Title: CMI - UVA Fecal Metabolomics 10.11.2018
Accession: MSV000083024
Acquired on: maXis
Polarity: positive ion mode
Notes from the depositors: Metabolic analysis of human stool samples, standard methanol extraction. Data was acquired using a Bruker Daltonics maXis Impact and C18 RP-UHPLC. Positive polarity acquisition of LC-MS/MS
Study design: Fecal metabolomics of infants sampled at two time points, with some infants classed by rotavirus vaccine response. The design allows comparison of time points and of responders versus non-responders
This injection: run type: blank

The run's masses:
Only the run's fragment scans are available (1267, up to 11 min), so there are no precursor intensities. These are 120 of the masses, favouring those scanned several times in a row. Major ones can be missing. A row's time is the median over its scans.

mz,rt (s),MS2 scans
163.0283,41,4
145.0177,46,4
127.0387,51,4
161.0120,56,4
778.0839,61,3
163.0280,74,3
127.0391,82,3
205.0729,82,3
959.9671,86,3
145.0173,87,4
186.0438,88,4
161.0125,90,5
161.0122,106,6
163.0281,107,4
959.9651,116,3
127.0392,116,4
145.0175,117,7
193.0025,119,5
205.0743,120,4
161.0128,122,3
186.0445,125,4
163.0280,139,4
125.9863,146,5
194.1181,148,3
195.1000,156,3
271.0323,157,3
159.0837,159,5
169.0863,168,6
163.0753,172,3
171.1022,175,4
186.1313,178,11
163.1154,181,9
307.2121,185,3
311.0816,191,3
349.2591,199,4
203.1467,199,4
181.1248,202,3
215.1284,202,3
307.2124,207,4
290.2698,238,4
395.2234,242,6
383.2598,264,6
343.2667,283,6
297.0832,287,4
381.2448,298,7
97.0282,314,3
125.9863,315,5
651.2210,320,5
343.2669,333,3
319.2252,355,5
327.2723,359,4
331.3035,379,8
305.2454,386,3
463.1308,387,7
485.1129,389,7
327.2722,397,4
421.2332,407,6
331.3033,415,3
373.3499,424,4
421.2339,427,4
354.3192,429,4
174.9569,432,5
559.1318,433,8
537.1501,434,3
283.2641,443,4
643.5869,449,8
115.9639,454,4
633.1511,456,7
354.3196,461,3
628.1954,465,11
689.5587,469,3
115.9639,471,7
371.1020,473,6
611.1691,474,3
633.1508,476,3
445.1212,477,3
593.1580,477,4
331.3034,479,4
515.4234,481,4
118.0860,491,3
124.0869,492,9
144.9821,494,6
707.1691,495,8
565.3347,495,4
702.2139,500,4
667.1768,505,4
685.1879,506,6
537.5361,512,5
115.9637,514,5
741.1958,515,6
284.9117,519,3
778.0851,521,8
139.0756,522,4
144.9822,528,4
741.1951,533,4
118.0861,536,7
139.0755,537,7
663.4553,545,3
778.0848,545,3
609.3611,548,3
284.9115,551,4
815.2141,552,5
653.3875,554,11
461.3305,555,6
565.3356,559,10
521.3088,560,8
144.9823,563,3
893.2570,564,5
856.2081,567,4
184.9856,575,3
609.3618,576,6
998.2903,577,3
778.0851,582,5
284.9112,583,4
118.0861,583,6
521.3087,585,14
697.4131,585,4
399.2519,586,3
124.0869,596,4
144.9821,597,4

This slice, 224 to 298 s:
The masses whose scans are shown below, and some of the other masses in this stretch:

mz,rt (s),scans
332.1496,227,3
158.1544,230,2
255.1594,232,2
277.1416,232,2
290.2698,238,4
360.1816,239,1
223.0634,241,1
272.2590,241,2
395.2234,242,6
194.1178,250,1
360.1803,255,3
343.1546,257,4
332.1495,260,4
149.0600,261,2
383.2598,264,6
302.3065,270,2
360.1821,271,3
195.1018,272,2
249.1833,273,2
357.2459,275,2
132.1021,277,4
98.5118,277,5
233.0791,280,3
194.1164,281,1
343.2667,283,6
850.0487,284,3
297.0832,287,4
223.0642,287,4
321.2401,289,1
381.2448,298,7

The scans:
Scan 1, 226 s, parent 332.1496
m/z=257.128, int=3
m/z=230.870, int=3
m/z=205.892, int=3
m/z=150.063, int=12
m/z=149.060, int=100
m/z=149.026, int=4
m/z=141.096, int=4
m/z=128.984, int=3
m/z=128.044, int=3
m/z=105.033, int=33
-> Diethylene glycol dibenzoate, O=C(OCCOCCOC(=O)c1ccccc1)c1ccccc1; C18H18O5, [M+NH4]+. No standard was run. Class: Benzene and substituted derivatives.
Fragment ions:
105.033 = C7H5O+ benzoyl
149.060 = C9H9O2+ (*CCOC(=O)c1ccccc1)
Candidates for C18H18O5 [M+NH4]+, with the chance of each:
Diethylene glycol dibenzoate, O=C(OCCOCCOC(=O)c1ccccc1)c1ccccc1 0.93
not listed 0.07

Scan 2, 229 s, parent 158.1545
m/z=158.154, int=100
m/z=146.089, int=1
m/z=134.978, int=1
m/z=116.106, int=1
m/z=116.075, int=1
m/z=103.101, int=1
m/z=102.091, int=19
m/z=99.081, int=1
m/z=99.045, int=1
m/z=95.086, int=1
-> C9H20NO+; most likely C9H19NO as [M+H]+. No structure assigned.
Fragment ions:
95.086 = C7H11+
99.081 = C6H11O+ loss of C3H9N
102.091 = C5H12NO+ loss of C4H8
158.154 = C9H20NO+ precursor

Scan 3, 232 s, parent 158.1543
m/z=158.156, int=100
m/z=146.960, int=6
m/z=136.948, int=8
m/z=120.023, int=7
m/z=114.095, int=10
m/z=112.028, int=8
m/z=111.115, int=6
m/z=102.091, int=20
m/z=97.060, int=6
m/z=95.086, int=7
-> Neutral losses: C4H8 to 102.091. No confident formula. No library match.

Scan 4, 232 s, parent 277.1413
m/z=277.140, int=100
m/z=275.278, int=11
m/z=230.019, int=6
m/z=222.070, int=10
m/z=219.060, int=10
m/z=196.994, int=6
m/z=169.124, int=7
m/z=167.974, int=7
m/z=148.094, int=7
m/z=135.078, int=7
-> Best ion formula, uncertain: C14H22NaO4+. This ion alone may not settle the call.

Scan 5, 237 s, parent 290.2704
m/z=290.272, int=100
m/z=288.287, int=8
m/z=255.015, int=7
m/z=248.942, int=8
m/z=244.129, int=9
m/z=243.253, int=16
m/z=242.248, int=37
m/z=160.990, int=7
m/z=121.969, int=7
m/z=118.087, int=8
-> Best ion formula, uncertain: C16H36NO3+. A better scan would help confirm this.

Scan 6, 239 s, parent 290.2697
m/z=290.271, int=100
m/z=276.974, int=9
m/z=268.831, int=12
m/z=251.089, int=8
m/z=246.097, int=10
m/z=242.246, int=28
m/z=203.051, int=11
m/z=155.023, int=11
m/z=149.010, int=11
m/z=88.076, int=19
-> Best ion formula, uncertain: C16H36NO3+.

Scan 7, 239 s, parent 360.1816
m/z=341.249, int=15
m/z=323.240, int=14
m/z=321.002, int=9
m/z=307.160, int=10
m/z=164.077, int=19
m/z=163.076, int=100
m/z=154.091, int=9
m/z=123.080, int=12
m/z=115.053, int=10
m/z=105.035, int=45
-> Best ion formula, uncertain: C20H26NO5+.
Fragment ions:
115.053 = C9H7+
123.080 = C8H11O+
163.076 = C10H11O2+ loss of C10H15NO3

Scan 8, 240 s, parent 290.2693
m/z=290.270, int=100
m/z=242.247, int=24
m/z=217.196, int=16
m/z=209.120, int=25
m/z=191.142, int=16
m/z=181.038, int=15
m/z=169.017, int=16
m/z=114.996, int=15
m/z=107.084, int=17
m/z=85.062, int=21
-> Best ion formula, uncertain: C16H36NO3+. A better scan would help confirm this. Much of the strong signal is not assigned to this ion.

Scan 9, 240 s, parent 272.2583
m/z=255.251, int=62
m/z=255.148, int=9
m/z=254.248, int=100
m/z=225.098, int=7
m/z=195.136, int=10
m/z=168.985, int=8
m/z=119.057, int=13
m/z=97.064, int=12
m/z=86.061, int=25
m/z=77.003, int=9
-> Best ion formula, uncertain: C16H34NO2+.
Fragment ions:
86.061 = C4H8NO+ loss of C12H26O
97.064 = C6H9O+
254.248 = C16H32NO+ loss of H2O
Candidates for C16H33NO2 [M+H]+, with the chance of each:
3-dehydrohexadecasphinganine, CCCCCCCCCCCCCC(=O)C(N)CO 0.08
N-dodecyl-4-hydroxybutanamide, CCCCCCCCCCCCNC(=O)CCCO 0.05
not listed 0.87

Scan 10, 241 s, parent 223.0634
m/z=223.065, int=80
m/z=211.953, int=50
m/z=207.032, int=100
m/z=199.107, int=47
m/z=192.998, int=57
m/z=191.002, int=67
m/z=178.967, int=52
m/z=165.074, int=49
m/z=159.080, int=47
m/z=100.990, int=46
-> Best ion formula, uncertain: C9H19S3+. A better scan would help confirm this. Much of the strong signal is not assigned to this ion.

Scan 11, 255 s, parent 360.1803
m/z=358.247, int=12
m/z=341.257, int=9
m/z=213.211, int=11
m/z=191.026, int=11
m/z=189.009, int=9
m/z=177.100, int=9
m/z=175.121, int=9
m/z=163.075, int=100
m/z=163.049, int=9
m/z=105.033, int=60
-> Composition C20H26NO5+; not identified further.
Fragment ions:
105.033 = C7H5O+
163.075 = C10H11O2+ loss of C10H15NO3

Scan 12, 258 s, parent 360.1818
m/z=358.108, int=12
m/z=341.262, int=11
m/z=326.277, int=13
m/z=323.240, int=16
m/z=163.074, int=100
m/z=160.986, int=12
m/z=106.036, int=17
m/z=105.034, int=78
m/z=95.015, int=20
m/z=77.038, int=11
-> Composition C20H26NO5+; not identified further.

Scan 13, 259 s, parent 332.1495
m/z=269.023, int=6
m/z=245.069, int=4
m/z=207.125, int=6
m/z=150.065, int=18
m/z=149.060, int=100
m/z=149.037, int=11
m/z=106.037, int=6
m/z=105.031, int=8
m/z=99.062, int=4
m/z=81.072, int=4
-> Composition C18H22NO5+; not identified further. A better scan would help confirm this.
Fragment ions:
149.060 = C9H9O2+ loss of C9H13NO3

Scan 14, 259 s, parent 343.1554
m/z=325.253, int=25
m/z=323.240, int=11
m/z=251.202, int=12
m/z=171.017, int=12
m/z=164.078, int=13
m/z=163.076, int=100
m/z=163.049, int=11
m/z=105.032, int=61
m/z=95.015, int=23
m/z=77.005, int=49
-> Likely Di(propylene glycol) dibenzoate, CC(COCC(C)OC(=O)c1ccccc1)OC(=O)c1ccccc1 or a close isomer (C20H22O5, [M+H]+). Much of the strong signal is not assigned to this ion.

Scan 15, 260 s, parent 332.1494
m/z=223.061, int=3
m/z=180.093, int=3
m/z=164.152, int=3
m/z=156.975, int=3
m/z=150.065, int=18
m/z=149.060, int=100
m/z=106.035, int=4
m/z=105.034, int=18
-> Diethylene glycol dibenzoate, O=C(OCCOCCOC(=O)c1ccccc1)c1ccccc1; C18H18O5, [M+NH4]+. No standard was run. Class: Benzene and substituted derivatives. A better scan would help confirm this.
Fragment ions:
105.034 = C7H5O+ benzoyl
149.060 = C9H9O2+ (*CCOC(=O)c1ccccc1)
Candidates for C18H18O5 [M+NH4]+, with the chance of each:
Diethylene glycol dibenzoate, O=C(OCCOCCOC(=O)c1ccccc1)c1ccccc1 0.91
not listed 0.09

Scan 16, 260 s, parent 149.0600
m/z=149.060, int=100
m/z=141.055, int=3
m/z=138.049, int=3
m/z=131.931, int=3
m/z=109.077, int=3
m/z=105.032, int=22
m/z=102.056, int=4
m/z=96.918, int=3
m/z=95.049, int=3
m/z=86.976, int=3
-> Best ion formula, uncertain: C9H9O2+. May be an in-source fragment.

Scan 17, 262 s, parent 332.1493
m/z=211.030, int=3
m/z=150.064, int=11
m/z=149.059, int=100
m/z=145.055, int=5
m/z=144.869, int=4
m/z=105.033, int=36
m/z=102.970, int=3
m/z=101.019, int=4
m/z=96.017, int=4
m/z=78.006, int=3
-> Tentatively Diethylene glycol dibenzoate, O=C(OCCOCCOC(=O)c1ccccc1)c1ccccc1 or a related isomer (C18H18O5, [M+NH4]+).
Fragment ions:
105.033 = C7H5O+
149.059 = C9H9O2+ loss of C9H13NO3
Candidates for C18H18O5 [M+NH4]+, with the chance of each:
Diethylene glycol dibenzoate, O=C(OCCOCCOC(=O)c1ccccc1)c1ccccc1 0.37
not listed 0.63

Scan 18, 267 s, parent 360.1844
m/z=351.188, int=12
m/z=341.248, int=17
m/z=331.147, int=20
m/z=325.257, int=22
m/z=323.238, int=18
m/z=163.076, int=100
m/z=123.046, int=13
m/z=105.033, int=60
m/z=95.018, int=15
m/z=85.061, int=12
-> Composition C20H26NO5+; not identified further. A better scan would help confirm this. Much of the strong signal is not assigned to this ion.

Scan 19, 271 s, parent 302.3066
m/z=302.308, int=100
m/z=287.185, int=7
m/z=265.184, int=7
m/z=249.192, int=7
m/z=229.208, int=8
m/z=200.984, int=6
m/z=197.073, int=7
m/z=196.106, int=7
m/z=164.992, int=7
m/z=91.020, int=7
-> Best ion formula, uncertain: C18H40NO2+.

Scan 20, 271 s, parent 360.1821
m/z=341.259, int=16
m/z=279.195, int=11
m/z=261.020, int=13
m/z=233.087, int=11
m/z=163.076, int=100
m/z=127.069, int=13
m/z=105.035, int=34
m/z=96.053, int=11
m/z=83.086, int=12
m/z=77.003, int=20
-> Best ion formula, uncertain: C20H26NO5+.
Fragment ions:
83.086 = C6H11+
163.076 = C10H11O2+ loss of C10H15NO3
Candidates for C20H22O5 [M+NH4]+, with the chance of each:
Di(propylene glycol) dibenzoate, CC(COCC(C)OC(=O)c1ccccc1)OC(=O)c1ccccc1 0.22
2-(2-benzoyloxypropoxy)propyl benzoate, CC(COC(=O)c1ccccc1)OCC(C)OC(=O)c1ccccc1 0.04
not listed 0.74

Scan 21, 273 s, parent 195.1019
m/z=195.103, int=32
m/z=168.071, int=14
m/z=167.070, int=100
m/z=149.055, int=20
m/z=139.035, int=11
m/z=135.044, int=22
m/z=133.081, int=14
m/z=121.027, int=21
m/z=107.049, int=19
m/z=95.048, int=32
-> C11H15O3+; most likely C11H14O3 as [M+H]+. No structure assigned.
Fragment ions:
107.049 = C7H7O+ loss of C4H8O2
135.044 = C8H7O2+ loss of C3H8O
167.070 = C9H11O3+ loss of C2H4
195.103 = C11H15O3+ precursor

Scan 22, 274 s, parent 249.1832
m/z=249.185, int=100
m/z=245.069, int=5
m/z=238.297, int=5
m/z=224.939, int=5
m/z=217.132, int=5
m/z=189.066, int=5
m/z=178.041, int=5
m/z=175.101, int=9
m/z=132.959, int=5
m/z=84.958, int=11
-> Best ion formula, uncertain: C14H26NaO2+. This ion alone may not settle the call.

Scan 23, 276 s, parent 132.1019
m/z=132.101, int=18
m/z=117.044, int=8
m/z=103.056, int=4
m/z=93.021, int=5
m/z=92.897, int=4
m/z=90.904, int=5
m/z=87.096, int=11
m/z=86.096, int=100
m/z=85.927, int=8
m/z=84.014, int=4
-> Tentatively Leucine, CC(C)CC(N)C(=O)O or a related isomer (C6H13NO2, [M+H]+). Class: Carboxylic acids and derivatives. A better scan would help confirm this.
Fragment ions:
86.096 = C5H12N+ loss of CH2O2
132.101 = C6H14NO2+ precursor

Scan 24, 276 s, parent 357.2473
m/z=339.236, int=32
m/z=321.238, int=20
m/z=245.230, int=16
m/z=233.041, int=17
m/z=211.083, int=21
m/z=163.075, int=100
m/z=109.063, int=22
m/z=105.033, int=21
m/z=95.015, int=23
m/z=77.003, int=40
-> Neutral losses: H2O to 339.236. Formula candidates: C20H37O3S+ 0.25. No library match.

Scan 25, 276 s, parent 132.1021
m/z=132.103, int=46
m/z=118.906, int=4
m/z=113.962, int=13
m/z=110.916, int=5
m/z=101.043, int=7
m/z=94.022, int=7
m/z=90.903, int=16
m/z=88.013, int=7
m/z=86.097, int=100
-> Tentatively Leucine, CC(C)CC(N)C(=O)O or a related isomer (C6H13NO2, [M+H]+). Class: Carboxylic acids and derivatives. A better scan would help confirm this.
Fragment ions:
86.097 = C5H12N+ loss of CH2O2
132.103 = C6H14NO2+ precursor

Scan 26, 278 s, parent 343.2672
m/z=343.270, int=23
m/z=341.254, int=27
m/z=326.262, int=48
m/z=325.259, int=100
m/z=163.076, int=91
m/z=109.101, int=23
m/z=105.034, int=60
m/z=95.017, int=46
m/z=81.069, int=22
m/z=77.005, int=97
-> Fragments with one fitting formula: 109.101 C8H13+. Formula candidates: C20H39O2S+ 0.20. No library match.

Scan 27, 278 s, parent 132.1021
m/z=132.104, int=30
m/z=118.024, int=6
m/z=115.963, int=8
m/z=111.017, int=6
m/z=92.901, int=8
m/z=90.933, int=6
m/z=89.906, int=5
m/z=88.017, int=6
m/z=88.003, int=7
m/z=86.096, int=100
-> C6H14NO2+; most likely C6H13NO2 as [M+H]+. No structure assigned. Class: Carboxylic acids and derivatives. A better scan would help confirm this.
Fragment ions:
86.096 = C5H12N+ loss of CH2O2
132.104 = C6H14NO2+ precursor
Candidates for C6H13NO2 [M+H]+, with the chance of each:
Leucine, CC(C)CC(N)C(=O)O 0.47
Isoleucine, CCC(C)C(N)C(=O)O 0.06
not listed 0.47

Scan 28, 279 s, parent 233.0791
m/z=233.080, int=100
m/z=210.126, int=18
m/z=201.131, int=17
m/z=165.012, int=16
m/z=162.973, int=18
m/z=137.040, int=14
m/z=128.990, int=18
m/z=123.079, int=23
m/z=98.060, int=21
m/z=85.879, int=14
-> Best ion formula, uncertain: C11H14NaO4+. This ion alone may not settle the call. Much of the strong signal is not assigned to this ion.

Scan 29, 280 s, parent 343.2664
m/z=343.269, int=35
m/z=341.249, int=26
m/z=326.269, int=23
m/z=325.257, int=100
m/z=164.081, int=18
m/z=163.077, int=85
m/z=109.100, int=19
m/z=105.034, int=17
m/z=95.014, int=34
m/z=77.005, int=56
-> Neutral losses: H2O to 325.257. Fragments with one fitting formula: 95.014 C5H3O2+. No confident formula. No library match.

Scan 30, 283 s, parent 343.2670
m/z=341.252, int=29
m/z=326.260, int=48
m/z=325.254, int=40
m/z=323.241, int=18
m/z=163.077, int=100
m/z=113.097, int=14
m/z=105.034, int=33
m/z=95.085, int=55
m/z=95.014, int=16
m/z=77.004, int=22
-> Neutral losses: H2O to 325.254. Fragments with one fitting formula: 113.097 C7H13O+. No confident formula. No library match.

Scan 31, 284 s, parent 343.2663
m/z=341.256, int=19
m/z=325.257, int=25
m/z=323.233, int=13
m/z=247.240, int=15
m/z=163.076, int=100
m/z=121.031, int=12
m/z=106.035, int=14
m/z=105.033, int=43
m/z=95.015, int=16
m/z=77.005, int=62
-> Neutral losses: H2O to 325.257. Formula candidates: C20H39O2S+ 0.09. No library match.

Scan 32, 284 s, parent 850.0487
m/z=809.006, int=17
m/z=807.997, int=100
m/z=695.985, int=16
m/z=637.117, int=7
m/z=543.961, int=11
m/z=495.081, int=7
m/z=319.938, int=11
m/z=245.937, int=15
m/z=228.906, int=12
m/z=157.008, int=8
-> Neutral losses: C3H6 to 807.997. No confident formula. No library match.

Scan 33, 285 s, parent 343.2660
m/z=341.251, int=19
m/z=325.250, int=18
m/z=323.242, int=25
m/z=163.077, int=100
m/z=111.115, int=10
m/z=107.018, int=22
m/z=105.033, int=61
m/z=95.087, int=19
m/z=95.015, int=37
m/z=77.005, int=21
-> No confident formula. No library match.

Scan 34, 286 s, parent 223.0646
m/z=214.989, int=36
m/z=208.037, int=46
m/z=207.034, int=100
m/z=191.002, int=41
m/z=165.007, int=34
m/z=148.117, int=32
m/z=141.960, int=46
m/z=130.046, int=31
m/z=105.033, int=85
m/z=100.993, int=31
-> Best ion formula, uncertain: C9H19S3+. A better scan would help confirm this. Much of the strong signal is not assigned to this ion.

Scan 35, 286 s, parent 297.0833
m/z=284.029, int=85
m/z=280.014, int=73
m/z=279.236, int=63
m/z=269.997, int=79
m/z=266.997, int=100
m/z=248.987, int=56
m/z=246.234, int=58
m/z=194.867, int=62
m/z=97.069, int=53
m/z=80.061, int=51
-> No confident formula. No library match.

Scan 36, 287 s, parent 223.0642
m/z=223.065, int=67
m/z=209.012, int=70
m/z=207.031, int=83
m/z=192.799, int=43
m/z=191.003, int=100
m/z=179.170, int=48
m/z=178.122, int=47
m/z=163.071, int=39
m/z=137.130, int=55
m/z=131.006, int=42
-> Best ion formula, uncertain: C9H19S3+. A better scan would help confirm this. Much of the strong signal is not assigned to this ion.

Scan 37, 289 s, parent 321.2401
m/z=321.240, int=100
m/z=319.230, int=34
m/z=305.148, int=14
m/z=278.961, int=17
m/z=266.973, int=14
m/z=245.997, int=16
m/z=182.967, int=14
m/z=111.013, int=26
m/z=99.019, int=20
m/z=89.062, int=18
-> Composition C18H34NaO3+; not identified further. This ion alone may not settle the call. Much of the strong signal is not assigned to this ion.

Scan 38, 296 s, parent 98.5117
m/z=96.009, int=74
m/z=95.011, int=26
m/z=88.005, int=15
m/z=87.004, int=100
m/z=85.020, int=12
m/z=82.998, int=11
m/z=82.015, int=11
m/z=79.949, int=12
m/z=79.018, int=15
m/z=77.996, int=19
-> No confident formula. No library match.

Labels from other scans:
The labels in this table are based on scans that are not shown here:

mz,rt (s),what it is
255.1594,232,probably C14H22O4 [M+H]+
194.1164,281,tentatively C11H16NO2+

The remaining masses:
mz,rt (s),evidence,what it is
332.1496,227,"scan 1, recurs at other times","Diethylene glycol dibenzoate, C18H18O5 [M+NH4]+, usually a lab contaminant (perhaps background, or a peak's tail)"
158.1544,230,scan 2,probably C9H19NO [M+H]+
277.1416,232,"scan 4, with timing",probably [M+Na]+ of the molecule that gives 255.1594 (C14H22O4)
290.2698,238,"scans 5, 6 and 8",tentatively C16H36NO3+
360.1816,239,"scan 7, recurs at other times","tentatively C20H26NO5+ (perhaps background, or a peak's tail)"
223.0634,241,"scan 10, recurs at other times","tentatively C9H19S3+ (the spectrum may be mixed) (perhaps background, or a peak's tail)"
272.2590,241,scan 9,tentatively C16H34NO2+
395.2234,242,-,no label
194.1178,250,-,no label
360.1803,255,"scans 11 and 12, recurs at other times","C20H26NO5+ (perhaps background, or a peak's tail)"
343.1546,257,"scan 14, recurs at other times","likely Di(propylene glycol) dibenzoate or an isomer, C20H22O5 [M+H]+ (the spectrum may be mixed), usually a lab contaminant (perhaps background, or a peak's tail)"
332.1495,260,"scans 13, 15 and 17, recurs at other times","likely Diethylene glycol dibenzoate, C18H18O5 [M+NH4]+, usually a lab contaminant (perhaps background, or a peak's tail)"
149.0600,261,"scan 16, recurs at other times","tentatively C9H9O2+ (perhaps background, or a peak's tail)"
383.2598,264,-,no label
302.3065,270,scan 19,tentatively C18H40NO2+
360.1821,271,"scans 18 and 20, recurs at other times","probably C20H26NO5+ (the spectrum may be mixed) (perhaps background, or a peak's tail)"
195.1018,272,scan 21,probably C11H14O3 [M+H]+
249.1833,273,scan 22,tentatively C14H26NaO2+
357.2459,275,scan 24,no label
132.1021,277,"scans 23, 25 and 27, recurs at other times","tentatively Leucine or an isomer, C6H13NO2 [M+H]+ (perhaps background, or a peak's tail)"
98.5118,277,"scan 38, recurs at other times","no label (perhaps background, or a peak's tail)"
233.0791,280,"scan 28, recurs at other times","tentatively C11H14NaO4+ (the spectrum may be mixed) (perhaps background, or a peak's tail)"
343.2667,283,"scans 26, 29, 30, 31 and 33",no label
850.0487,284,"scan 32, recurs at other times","no label (perhaps background, or a peak's tail)"
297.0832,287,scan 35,no label
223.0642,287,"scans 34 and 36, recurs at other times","tentatively C9H19S3+ (the spectrum may be mixed) (perhaps background, or a peak's tail)"
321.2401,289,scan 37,probably C18H34NaO3+ (the spectrum may be mixed)
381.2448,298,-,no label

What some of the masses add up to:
- At 232 s, 2 masses probably come from one molecule, C14H22O4: 255.1594 [M+H]+ and 277.1416 [M+Na]+.